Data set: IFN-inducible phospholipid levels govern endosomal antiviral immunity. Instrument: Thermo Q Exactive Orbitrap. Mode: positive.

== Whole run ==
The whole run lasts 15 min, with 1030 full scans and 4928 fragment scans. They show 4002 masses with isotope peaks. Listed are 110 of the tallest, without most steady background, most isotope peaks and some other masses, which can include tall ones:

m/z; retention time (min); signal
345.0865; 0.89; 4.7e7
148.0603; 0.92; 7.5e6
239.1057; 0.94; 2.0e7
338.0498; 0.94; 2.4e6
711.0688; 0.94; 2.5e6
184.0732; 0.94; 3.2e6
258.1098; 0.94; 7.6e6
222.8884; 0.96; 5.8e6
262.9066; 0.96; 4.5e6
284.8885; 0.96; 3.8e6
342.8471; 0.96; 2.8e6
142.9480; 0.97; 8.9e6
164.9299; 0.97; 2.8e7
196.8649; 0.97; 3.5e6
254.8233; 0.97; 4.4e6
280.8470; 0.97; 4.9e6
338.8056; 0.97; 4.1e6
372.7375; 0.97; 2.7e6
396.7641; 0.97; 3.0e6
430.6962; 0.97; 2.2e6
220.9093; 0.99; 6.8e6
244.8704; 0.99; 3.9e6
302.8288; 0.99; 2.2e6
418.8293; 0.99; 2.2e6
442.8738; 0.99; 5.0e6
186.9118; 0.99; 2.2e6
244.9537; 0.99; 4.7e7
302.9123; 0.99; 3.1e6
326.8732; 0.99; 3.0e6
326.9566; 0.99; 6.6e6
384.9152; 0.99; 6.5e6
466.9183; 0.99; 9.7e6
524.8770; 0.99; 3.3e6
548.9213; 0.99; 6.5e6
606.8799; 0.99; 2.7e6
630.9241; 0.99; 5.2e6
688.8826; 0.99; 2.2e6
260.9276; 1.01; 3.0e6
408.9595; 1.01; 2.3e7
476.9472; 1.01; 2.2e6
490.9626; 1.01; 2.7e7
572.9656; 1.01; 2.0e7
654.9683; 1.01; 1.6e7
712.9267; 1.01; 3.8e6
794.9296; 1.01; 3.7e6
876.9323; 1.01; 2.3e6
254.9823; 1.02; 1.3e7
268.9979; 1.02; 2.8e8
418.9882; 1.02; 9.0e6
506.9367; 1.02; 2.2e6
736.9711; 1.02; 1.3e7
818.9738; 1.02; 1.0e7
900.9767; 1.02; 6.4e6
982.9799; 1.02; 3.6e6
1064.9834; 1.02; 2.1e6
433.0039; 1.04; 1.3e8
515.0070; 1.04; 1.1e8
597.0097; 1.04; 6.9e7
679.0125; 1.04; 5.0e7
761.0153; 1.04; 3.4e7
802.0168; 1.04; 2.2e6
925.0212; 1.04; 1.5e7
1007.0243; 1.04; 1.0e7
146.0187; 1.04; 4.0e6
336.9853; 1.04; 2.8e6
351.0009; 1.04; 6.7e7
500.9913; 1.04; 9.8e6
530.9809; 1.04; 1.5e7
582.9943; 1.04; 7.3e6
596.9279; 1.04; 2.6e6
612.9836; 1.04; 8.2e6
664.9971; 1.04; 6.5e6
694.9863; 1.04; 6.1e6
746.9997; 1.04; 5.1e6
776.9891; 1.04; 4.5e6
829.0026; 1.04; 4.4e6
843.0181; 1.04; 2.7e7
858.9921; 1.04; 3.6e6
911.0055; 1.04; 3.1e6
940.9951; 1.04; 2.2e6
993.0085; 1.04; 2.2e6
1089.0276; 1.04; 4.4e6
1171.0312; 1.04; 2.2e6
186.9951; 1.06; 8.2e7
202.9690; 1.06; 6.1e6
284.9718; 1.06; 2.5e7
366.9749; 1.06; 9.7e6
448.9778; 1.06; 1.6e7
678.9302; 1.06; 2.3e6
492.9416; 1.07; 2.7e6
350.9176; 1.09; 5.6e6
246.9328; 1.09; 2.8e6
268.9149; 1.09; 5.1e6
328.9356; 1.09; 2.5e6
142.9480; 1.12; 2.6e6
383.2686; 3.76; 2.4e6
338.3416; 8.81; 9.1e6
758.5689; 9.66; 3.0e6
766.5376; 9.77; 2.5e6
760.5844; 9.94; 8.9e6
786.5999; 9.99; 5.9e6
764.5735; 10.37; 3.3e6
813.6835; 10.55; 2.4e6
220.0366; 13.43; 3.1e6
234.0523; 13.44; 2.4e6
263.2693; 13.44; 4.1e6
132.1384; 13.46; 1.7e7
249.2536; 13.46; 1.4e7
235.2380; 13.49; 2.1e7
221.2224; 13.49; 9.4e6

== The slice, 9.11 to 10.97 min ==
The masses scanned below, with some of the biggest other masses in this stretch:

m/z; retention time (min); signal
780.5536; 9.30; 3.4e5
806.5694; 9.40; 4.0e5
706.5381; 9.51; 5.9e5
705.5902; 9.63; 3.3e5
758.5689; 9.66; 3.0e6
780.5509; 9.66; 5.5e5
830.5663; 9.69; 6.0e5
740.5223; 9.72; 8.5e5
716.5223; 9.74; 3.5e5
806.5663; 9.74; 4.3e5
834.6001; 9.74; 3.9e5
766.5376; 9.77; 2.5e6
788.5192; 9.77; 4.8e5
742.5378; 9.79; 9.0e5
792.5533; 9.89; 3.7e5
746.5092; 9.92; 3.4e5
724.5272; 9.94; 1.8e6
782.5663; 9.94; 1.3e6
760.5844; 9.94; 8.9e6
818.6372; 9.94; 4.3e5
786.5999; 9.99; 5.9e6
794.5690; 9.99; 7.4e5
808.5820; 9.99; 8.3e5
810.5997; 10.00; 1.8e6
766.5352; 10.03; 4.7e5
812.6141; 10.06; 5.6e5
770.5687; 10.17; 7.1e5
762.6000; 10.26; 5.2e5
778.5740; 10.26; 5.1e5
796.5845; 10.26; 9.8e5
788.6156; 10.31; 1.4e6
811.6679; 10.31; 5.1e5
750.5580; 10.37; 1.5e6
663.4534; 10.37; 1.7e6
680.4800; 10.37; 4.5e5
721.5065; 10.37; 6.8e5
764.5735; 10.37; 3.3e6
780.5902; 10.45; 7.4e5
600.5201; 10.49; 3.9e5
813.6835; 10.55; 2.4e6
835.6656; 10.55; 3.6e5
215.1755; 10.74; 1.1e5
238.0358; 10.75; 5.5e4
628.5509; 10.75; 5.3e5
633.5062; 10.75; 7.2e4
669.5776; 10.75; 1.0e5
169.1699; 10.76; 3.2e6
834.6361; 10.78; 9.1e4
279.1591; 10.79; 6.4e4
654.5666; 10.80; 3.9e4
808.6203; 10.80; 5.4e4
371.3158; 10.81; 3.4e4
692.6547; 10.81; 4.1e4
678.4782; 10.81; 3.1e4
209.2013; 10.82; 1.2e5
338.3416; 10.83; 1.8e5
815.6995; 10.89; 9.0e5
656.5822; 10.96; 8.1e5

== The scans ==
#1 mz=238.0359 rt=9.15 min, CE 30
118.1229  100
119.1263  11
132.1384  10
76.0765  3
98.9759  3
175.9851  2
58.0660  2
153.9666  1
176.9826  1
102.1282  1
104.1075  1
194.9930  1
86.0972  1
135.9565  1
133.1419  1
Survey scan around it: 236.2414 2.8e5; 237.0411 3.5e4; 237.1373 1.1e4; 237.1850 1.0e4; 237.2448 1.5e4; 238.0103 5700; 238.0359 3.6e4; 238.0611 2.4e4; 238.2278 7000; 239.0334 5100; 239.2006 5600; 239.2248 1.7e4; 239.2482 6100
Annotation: Unassigned. The spectrum may be mixed.

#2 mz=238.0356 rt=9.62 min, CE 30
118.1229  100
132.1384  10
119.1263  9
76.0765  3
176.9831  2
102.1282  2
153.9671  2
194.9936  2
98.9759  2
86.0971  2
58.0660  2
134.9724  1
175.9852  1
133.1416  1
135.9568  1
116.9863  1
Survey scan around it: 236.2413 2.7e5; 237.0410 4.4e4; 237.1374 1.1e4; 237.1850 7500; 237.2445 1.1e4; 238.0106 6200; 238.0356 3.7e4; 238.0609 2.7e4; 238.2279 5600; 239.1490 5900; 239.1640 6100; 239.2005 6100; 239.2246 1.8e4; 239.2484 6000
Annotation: Not annotated. The spectrum may be mixed.

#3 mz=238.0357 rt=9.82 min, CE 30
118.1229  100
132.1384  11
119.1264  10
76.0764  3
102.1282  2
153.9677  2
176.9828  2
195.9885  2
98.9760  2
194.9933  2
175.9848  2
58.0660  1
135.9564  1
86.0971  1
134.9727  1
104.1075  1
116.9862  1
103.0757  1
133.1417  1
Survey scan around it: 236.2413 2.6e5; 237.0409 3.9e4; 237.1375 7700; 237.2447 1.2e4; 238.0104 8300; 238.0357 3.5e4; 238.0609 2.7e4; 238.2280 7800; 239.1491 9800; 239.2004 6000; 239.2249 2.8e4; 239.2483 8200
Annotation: Not annotated. The spectrum may be mixed.

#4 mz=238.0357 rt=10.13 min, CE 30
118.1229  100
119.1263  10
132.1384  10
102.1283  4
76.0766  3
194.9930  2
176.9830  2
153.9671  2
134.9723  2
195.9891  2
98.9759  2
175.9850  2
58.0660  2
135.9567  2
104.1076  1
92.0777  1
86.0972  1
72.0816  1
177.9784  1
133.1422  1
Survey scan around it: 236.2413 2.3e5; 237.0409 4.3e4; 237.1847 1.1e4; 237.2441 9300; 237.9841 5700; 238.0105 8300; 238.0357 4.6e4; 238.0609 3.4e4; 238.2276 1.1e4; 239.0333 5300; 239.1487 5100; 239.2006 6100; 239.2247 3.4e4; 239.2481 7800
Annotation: Unknown. The spectrum may be mixed.

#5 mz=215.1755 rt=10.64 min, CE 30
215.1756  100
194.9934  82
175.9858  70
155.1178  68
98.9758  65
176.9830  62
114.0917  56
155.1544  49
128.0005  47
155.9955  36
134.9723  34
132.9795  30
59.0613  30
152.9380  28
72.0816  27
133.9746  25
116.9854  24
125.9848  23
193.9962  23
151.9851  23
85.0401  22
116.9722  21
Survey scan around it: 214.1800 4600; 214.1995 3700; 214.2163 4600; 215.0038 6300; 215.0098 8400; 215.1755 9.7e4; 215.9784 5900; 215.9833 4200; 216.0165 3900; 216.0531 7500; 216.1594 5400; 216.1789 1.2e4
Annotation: Ion formula probably C11H23N2O2+. This spectrum alone may not be enough to confirm it. Some main peaks are unassigned, so the spectrum may be mixed.

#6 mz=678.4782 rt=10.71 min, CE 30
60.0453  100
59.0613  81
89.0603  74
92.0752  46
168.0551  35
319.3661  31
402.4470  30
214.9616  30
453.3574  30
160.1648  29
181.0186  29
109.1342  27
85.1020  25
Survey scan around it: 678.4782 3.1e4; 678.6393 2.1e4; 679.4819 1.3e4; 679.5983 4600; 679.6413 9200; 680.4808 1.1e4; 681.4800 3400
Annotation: Ion formula probably C35H68NO11+. This scan alone may not settle the call.

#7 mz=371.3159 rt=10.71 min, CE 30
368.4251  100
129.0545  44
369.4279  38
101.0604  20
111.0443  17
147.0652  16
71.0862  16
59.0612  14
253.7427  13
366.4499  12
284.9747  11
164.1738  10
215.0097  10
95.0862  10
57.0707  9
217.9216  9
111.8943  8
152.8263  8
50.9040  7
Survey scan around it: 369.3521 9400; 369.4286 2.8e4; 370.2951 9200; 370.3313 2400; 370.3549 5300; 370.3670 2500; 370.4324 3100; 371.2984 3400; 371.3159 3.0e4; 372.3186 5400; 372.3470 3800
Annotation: The ion is C22H43O4+. Some main peaks are unassigned, so the spectrum may be mixed.

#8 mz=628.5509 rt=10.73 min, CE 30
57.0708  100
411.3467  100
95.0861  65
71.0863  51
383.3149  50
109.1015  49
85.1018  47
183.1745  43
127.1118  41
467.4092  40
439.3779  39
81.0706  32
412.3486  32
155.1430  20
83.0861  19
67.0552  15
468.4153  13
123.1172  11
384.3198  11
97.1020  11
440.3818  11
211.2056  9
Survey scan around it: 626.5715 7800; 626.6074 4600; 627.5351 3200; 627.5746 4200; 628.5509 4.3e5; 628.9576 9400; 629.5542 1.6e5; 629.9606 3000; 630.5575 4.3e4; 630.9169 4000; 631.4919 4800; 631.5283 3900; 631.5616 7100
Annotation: triacylglycerol; TG 34:0; C37H70O6; [M+NH4]+.
Annotated peaks: 57.0708 C4H9+ | 67.0552 C5H7+ | 71.0863 C5H11+ | 81.0706 C6H9+ | 83.0861 C6H11+ | 85.1018 C6H13+ | 95.0861 C7H11+ | 97.1020 C7H13+ | 109.1015 C8H13+ | 123.1172 C9H15+ | 127.1118 C8H15O+ | 155.1430 C10H19O+ | 183.1745 C12H23O+

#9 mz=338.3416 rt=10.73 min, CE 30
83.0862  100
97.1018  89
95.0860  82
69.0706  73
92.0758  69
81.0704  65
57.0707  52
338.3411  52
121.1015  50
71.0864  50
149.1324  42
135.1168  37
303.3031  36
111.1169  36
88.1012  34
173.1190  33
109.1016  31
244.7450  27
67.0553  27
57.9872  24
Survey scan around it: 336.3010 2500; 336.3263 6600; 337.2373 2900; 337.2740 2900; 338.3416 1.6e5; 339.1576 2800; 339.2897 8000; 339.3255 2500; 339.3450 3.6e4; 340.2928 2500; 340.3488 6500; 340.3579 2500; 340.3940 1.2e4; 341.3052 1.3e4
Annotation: Formula candidates: C22H44NO+ 0.89. Top candidate: [M+H]+ of C22H43NO. If C22H44NO+: assigned ions: 149.1324 C11H17+, 135.1168 C10H15+, 121.1015 C9H13+, 111.1169 C8H15+, 109.1016 C8H13+, 97.1018 C7H13+, 95.0860 C7H11+, 83.0862 C6H11+, 81.0704 C6H9+, 71.0864 C5H11+, 69.0706 C5H9+, 67.0553 C5H7+, 57.0707 C4H9+.

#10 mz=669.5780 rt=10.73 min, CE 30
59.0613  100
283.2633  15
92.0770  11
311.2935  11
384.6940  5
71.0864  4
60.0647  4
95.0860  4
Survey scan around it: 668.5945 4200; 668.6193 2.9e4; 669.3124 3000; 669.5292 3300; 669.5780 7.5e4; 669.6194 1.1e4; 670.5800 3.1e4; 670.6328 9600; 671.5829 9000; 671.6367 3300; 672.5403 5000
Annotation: Ion formula probably C39H77N2O6+. This ion alone may not settle the call.
Annotated peaks: 59.0613 C2H7N2+

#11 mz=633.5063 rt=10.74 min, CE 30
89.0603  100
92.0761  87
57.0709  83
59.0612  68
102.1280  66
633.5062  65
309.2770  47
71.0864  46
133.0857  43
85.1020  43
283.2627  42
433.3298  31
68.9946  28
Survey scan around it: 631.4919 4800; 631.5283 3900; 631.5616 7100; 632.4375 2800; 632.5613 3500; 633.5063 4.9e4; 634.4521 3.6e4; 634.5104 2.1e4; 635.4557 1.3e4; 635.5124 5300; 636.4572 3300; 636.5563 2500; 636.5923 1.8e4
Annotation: Elutes with scan 8, and the two masses fit one molecule, C37H70O6, as [M+NH4]+ there and [M+Na]+ here. That would make the ion C37H70NaO6+.
Annotated peaks: 57.0709 C4H9+ | 68.9946 CH2NaO2+ | 71.0864 C5H11+ | 85.1020 C6H13+ | 309.2770 C18H38NaO2+ | 433.3298 C25H46NaO4+ | 633.5062 C37H70NaO6+ precursor

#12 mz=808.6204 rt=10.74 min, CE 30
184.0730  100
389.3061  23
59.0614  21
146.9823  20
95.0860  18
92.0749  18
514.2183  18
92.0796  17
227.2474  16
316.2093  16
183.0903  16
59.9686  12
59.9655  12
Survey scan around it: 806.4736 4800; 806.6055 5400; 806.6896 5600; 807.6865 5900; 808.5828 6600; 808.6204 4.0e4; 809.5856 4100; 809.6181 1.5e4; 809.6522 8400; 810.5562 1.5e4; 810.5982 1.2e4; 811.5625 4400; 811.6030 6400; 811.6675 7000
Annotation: Ion formula probably C47H87NO7P+.
Annotated peaks: 95.0860 C7H11+ | 183.0903 C9H13NO3+• | 389.3061 C25H41O3+

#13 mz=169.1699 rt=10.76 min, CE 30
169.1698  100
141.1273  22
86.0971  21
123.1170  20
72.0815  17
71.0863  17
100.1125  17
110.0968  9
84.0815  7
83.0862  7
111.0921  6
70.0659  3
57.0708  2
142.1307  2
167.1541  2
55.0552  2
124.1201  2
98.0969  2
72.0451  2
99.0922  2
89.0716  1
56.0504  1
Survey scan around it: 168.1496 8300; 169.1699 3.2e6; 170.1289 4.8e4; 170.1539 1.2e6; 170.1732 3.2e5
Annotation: Ion formula probably C10H21N2+.
Annotated peaks: 55.0552 C4H7+ loss of C6H14N2 | 56.0504 C3H6N+ loss of C7H15N | 57.0708 C4H9+ loss of C6H12N2 | 70.0659 C4H8N+ loss of C6H13N | 71.0863 C5H11+ loss of C5H10N2 | 72.0815 C4H10N+ loss of C6H11N | 83.0862 C6H11+ loss of C4H10N2 | 84.0815 C5H10N+ loss of C5H11N | 86.0971 C5H12N+ loss of C5H9N | 98.0969 C6H12N+ loss of C4H9N | 99.0922 C5H11N2+ loss of C5H10 | 100.1125 C6H14N+ loss of C4H7N | 110.0968 C7H12N+ loss of C3H9N | 111.0921 C6H11N2+ loss of C4H10 | 123.1170 C9H15+ loss of CH6N2 | 169.1698 C10H21N2+ precursor

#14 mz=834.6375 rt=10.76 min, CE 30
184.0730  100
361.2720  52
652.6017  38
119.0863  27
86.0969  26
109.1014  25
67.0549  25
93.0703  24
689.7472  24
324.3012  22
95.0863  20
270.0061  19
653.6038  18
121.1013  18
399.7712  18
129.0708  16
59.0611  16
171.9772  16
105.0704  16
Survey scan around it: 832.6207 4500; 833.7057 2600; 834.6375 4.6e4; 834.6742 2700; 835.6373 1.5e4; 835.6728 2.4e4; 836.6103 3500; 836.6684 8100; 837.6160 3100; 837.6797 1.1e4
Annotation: Ion formula probably C49H89NO7P+.
Annotated peaks: 67.0549 C5H7+ | 86.0969 C5H12N+ | 93.0703 C7H9+ | 95.0863 C7H11+ | 105.0704 C8H9+ | 109.1014 C8H13+ | 119.0863 C9H11+ | 121.1013 C9H13+ | 129.0708 C10H9+

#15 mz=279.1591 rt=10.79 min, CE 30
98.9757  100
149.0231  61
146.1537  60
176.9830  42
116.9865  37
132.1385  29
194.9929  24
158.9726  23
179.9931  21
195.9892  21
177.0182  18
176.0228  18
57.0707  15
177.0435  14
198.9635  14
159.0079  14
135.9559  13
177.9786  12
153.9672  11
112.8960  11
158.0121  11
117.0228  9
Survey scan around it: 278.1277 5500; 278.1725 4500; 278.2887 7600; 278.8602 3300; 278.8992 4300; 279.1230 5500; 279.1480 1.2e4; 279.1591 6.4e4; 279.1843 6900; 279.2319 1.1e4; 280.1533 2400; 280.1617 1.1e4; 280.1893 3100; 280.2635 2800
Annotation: The ion is C16H23O4+. Some main peaks are unassigned, so the spectrum may be mixed.

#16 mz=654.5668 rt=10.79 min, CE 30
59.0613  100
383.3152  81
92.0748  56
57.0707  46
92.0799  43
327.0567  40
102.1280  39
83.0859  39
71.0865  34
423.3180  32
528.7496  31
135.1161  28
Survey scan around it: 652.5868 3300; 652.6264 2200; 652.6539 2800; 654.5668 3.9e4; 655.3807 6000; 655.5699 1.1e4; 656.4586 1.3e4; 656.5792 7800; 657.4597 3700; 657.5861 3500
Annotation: Ion formula probably C39H76NO6+. This scan alone may not settle the call. Some main peaks are unassigned, so the spectrum may be mixed.

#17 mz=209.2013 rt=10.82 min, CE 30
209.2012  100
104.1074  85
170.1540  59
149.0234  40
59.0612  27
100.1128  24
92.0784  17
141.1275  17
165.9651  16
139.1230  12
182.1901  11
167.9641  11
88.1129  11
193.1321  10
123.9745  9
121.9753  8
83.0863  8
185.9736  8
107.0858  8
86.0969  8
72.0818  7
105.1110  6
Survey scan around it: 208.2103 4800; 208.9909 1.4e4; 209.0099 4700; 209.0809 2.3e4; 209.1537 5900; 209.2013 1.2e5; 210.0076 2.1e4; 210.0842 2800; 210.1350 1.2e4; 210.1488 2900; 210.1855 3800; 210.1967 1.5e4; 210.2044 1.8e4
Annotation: Ion formula probably C13H25N2+. This spectrum alone may not be enough to confirm it. Some main peaks are unassigned, so the spectrum may be mixed.

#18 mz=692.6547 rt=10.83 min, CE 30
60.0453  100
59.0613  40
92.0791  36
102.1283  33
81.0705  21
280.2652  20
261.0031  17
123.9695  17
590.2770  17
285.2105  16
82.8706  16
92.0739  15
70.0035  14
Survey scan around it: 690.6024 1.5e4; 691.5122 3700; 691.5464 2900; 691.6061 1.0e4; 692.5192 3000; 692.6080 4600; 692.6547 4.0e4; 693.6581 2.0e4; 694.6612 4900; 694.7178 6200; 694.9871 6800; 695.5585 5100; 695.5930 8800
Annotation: Low-mass fragments fit 102.1283 C6H16N+, 81.0705 C6H9+, 60.0453 C2H6NO+.

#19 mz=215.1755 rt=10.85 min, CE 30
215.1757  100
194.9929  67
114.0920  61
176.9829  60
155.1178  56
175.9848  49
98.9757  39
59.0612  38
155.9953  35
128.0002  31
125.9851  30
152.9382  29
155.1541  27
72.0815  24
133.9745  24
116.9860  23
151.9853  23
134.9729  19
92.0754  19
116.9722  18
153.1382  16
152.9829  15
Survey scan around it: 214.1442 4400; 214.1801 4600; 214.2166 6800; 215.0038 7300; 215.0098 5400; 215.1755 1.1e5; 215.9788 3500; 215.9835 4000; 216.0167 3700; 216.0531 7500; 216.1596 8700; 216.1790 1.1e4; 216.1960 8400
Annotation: Ion formula probably C11H23N2O2+. Some main peaks are unassigned, so the spectrum may be mixed.

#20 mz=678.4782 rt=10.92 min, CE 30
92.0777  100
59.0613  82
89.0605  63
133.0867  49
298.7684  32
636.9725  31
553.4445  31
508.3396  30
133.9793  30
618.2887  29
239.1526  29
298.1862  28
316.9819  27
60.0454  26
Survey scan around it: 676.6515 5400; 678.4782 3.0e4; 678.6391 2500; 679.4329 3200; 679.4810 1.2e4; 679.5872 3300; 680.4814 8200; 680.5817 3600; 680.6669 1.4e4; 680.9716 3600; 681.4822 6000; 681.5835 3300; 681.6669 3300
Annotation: Ion formula probably C35H68NO11+. Some main peaks are unassigned, so the spectrum may be mixed.

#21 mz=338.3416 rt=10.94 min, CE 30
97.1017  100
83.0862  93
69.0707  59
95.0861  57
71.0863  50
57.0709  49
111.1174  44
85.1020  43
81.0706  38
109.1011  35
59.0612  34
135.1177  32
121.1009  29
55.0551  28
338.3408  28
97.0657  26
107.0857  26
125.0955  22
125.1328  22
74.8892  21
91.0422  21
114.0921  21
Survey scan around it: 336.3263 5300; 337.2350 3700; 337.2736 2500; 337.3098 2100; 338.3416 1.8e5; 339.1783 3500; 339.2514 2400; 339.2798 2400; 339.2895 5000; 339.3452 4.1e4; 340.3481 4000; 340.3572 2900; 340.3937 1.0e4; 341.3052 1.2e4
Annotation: Probably FA 22:1 amide, C22H43NO, as [M+H]+.
Annotated peaks: 55.0551 C4H7+ | 57.0709 C4H9+ | 69.0707 C5H9+ | 71.0863 C5H11+ | 81.0706 C6H9+ | 83.0862 C6H11+ | 85.1020 C6H13+ | 95.0861 C7H11+ | 97.0657 C6H9O+ | 97.1017 C7H13+ | 107.0857 C8H11+ | 109.1011 C8H13+ | 111.1174 C8H15+ | 114.0921 C6H12NO+ | 121.1009 C9H13+ | 125.1328 C9H17+ | 135.1177 C10H15+ | 338.3408 C22H44NO+ precursor

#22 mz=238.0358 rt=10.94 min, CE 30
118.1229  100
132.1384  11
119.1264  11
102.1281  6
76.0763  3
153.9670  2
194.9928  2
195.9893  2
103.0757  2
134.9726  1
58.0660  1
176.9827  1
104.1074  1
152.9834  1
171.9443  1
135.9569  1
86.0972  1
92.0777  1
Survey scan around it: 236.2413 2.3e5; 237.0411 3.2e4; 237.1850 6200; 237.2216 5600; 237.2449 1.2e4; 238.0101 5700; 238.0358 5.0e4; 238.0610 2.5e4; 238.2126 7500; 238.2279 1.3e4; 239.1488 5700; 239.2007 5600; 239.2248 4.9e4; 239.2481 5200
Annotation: No confident match or formula. The spectrum may be mixed.

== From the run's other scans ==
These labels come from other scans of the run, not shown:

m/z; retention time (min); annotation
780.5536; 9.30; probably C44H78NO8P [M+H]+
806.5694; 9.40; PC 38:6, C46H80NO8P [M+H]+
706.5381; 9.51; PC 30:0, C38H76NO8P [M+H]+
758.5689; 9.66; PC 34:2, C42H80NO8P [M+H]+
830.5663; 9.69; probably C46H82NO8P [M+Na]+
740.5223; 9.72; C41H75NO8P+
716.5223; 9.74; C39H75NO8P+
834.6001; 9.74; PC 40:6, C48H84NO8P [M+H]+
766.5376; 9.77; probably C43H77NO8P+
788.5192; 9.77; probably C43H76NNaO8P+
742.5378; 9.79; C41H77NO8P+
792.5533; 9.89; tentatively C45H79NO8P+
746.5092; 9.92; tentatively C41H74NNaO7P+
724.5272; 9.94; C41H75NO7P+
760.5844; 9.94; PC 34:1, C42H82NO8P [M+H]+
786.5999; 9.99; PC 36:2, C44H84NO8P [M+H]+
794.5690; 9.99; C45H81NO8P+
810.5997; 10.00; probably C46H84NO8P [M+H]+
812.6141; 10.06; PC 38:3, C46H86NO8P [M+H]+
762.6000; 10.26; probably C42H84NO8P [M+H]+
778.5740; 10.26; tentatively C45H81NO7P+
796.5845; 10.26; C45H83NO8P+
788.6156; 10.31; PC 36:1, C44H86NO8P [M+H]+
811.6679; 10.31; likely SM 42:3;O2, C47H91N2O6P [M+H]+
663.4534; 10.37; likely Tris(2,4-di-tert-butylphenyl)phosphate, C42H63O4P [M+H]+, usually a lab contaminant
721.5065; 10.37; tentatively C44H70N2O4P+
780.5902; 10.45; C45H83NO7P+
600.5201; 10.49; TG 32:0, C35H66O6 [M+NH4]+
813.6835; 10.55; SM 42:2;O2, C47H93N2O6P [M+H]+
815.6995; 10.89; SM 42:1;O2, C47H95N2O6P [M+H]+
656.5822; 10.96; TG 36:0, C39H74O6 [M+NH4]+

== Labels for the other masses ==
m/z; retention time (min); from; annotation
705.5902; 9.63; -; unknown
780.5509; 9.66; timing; probably [M+Na]+ of the molecule that gives 758.5689 (PC 34:2)
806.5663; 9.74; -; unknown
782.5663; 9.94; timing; probably [M+Na]+ of the molecule that gives 760.5844 (PC 34:1)
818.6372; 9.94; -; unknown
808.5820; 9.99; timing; probably [M+Na]+ of the molecule that gives 786.5999 (PC 36:2)
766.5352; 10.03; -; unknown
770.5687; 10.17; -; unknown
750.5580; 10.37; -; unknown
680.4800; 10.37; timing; probably [M+NH4]+ of the molecule that gives 663.4534 (likely Tris(2,4-di-tert-butylphenyl)phosphate), usually a lab contaminant
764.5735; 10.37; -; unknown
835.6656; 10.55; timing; probably [M+Na]+ of the molecule that gives 813.6835 (SM 42:2;O2)
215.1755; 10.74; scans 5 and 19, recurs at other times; tentatively C11H23N2O2+ (the spectrum may be mixed) (perhaps background, or a peak's tail)
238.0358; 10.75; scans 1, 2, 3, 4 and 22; unknown
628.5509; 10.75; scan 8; TG 34:0, C37H70O6 [M+NH4]+
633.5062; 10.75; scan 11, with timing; probably [M+Na]+ of the molecule that gives 628.5509 (TG 34:0)
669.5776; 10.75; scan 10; tentatively C39H77N2O6+
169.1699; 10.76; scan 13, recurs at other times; tentatively C10H21N2+ (perhaps background, or a peak's tail)
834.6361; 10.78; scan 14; tentatively C49H89NO7P+
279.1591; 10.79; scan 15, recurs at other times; probably C16H23O4+ (the spectrum may be mixed) (perhaps background, or a peak's tail)
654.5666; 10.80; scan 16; tentatively C39H76NO6+ (the spectrum may be mixed)
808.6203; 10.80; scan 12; tentatively C47H87NO7P+
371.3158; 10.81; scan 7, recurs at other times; probably C22H43O4+ (the spectrum may be mixed) (perhaps background, or a peak's tail)
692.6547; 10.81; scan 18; unknown
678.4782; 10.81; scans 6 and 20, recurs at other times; tentatively C35H68NO11+ (perhaps background, or a peak's tail)
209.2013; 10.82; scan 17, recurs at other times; tentatively C13H25N2+ (the spectrum may be mixed) (perhaps background, or a peak's tail)
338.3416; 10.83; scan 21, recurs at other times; likely FA 22:1 amide, C22H43NO [M+H]+, usually a lab contaminant (perhaps background, or a peak's tail)

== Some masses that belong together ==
- At 9.66 min, 2 masses probably come from one molecule, PC 34:2 (C42H80NO8P): 758.5689 [M+H]+ and 780.5509 [M+Na]+.
- At 9.94 min, 2 masses probably come from one molecule, PC 34:1 (C42H82NO8P): 760.5844 [M+H]+ and 782.5663 [M+Na]+.
- At 9.99 min, 2 masses probably come from one molecule, PC 36:2 (C44H84NO8P): 786.5999 [M+H]+ and 808.5820 [M+Na]+.
- At 10.37 min, 2 masses probably come from one molecule, likely Tris(2,4-di-tert-butylphenyl)phosphate (C42H63O4P), usually a lab contaminant: 663.4534 [M+H]+ and 680.4800 [M+NH4]+.
- At 10.55 min, 2 masses probably come from one molecule, SM 42:2;O2 (C47H93N2O6P): 813.6835 [M+H]+ and 835.6656 [M+Na]+.
- At 10.75 min, 2 masses probably come from one molecule, TG 34:0 (C37H70O6): 628.5509 [M+NH4]+ and 633.5062 [M+Na]+.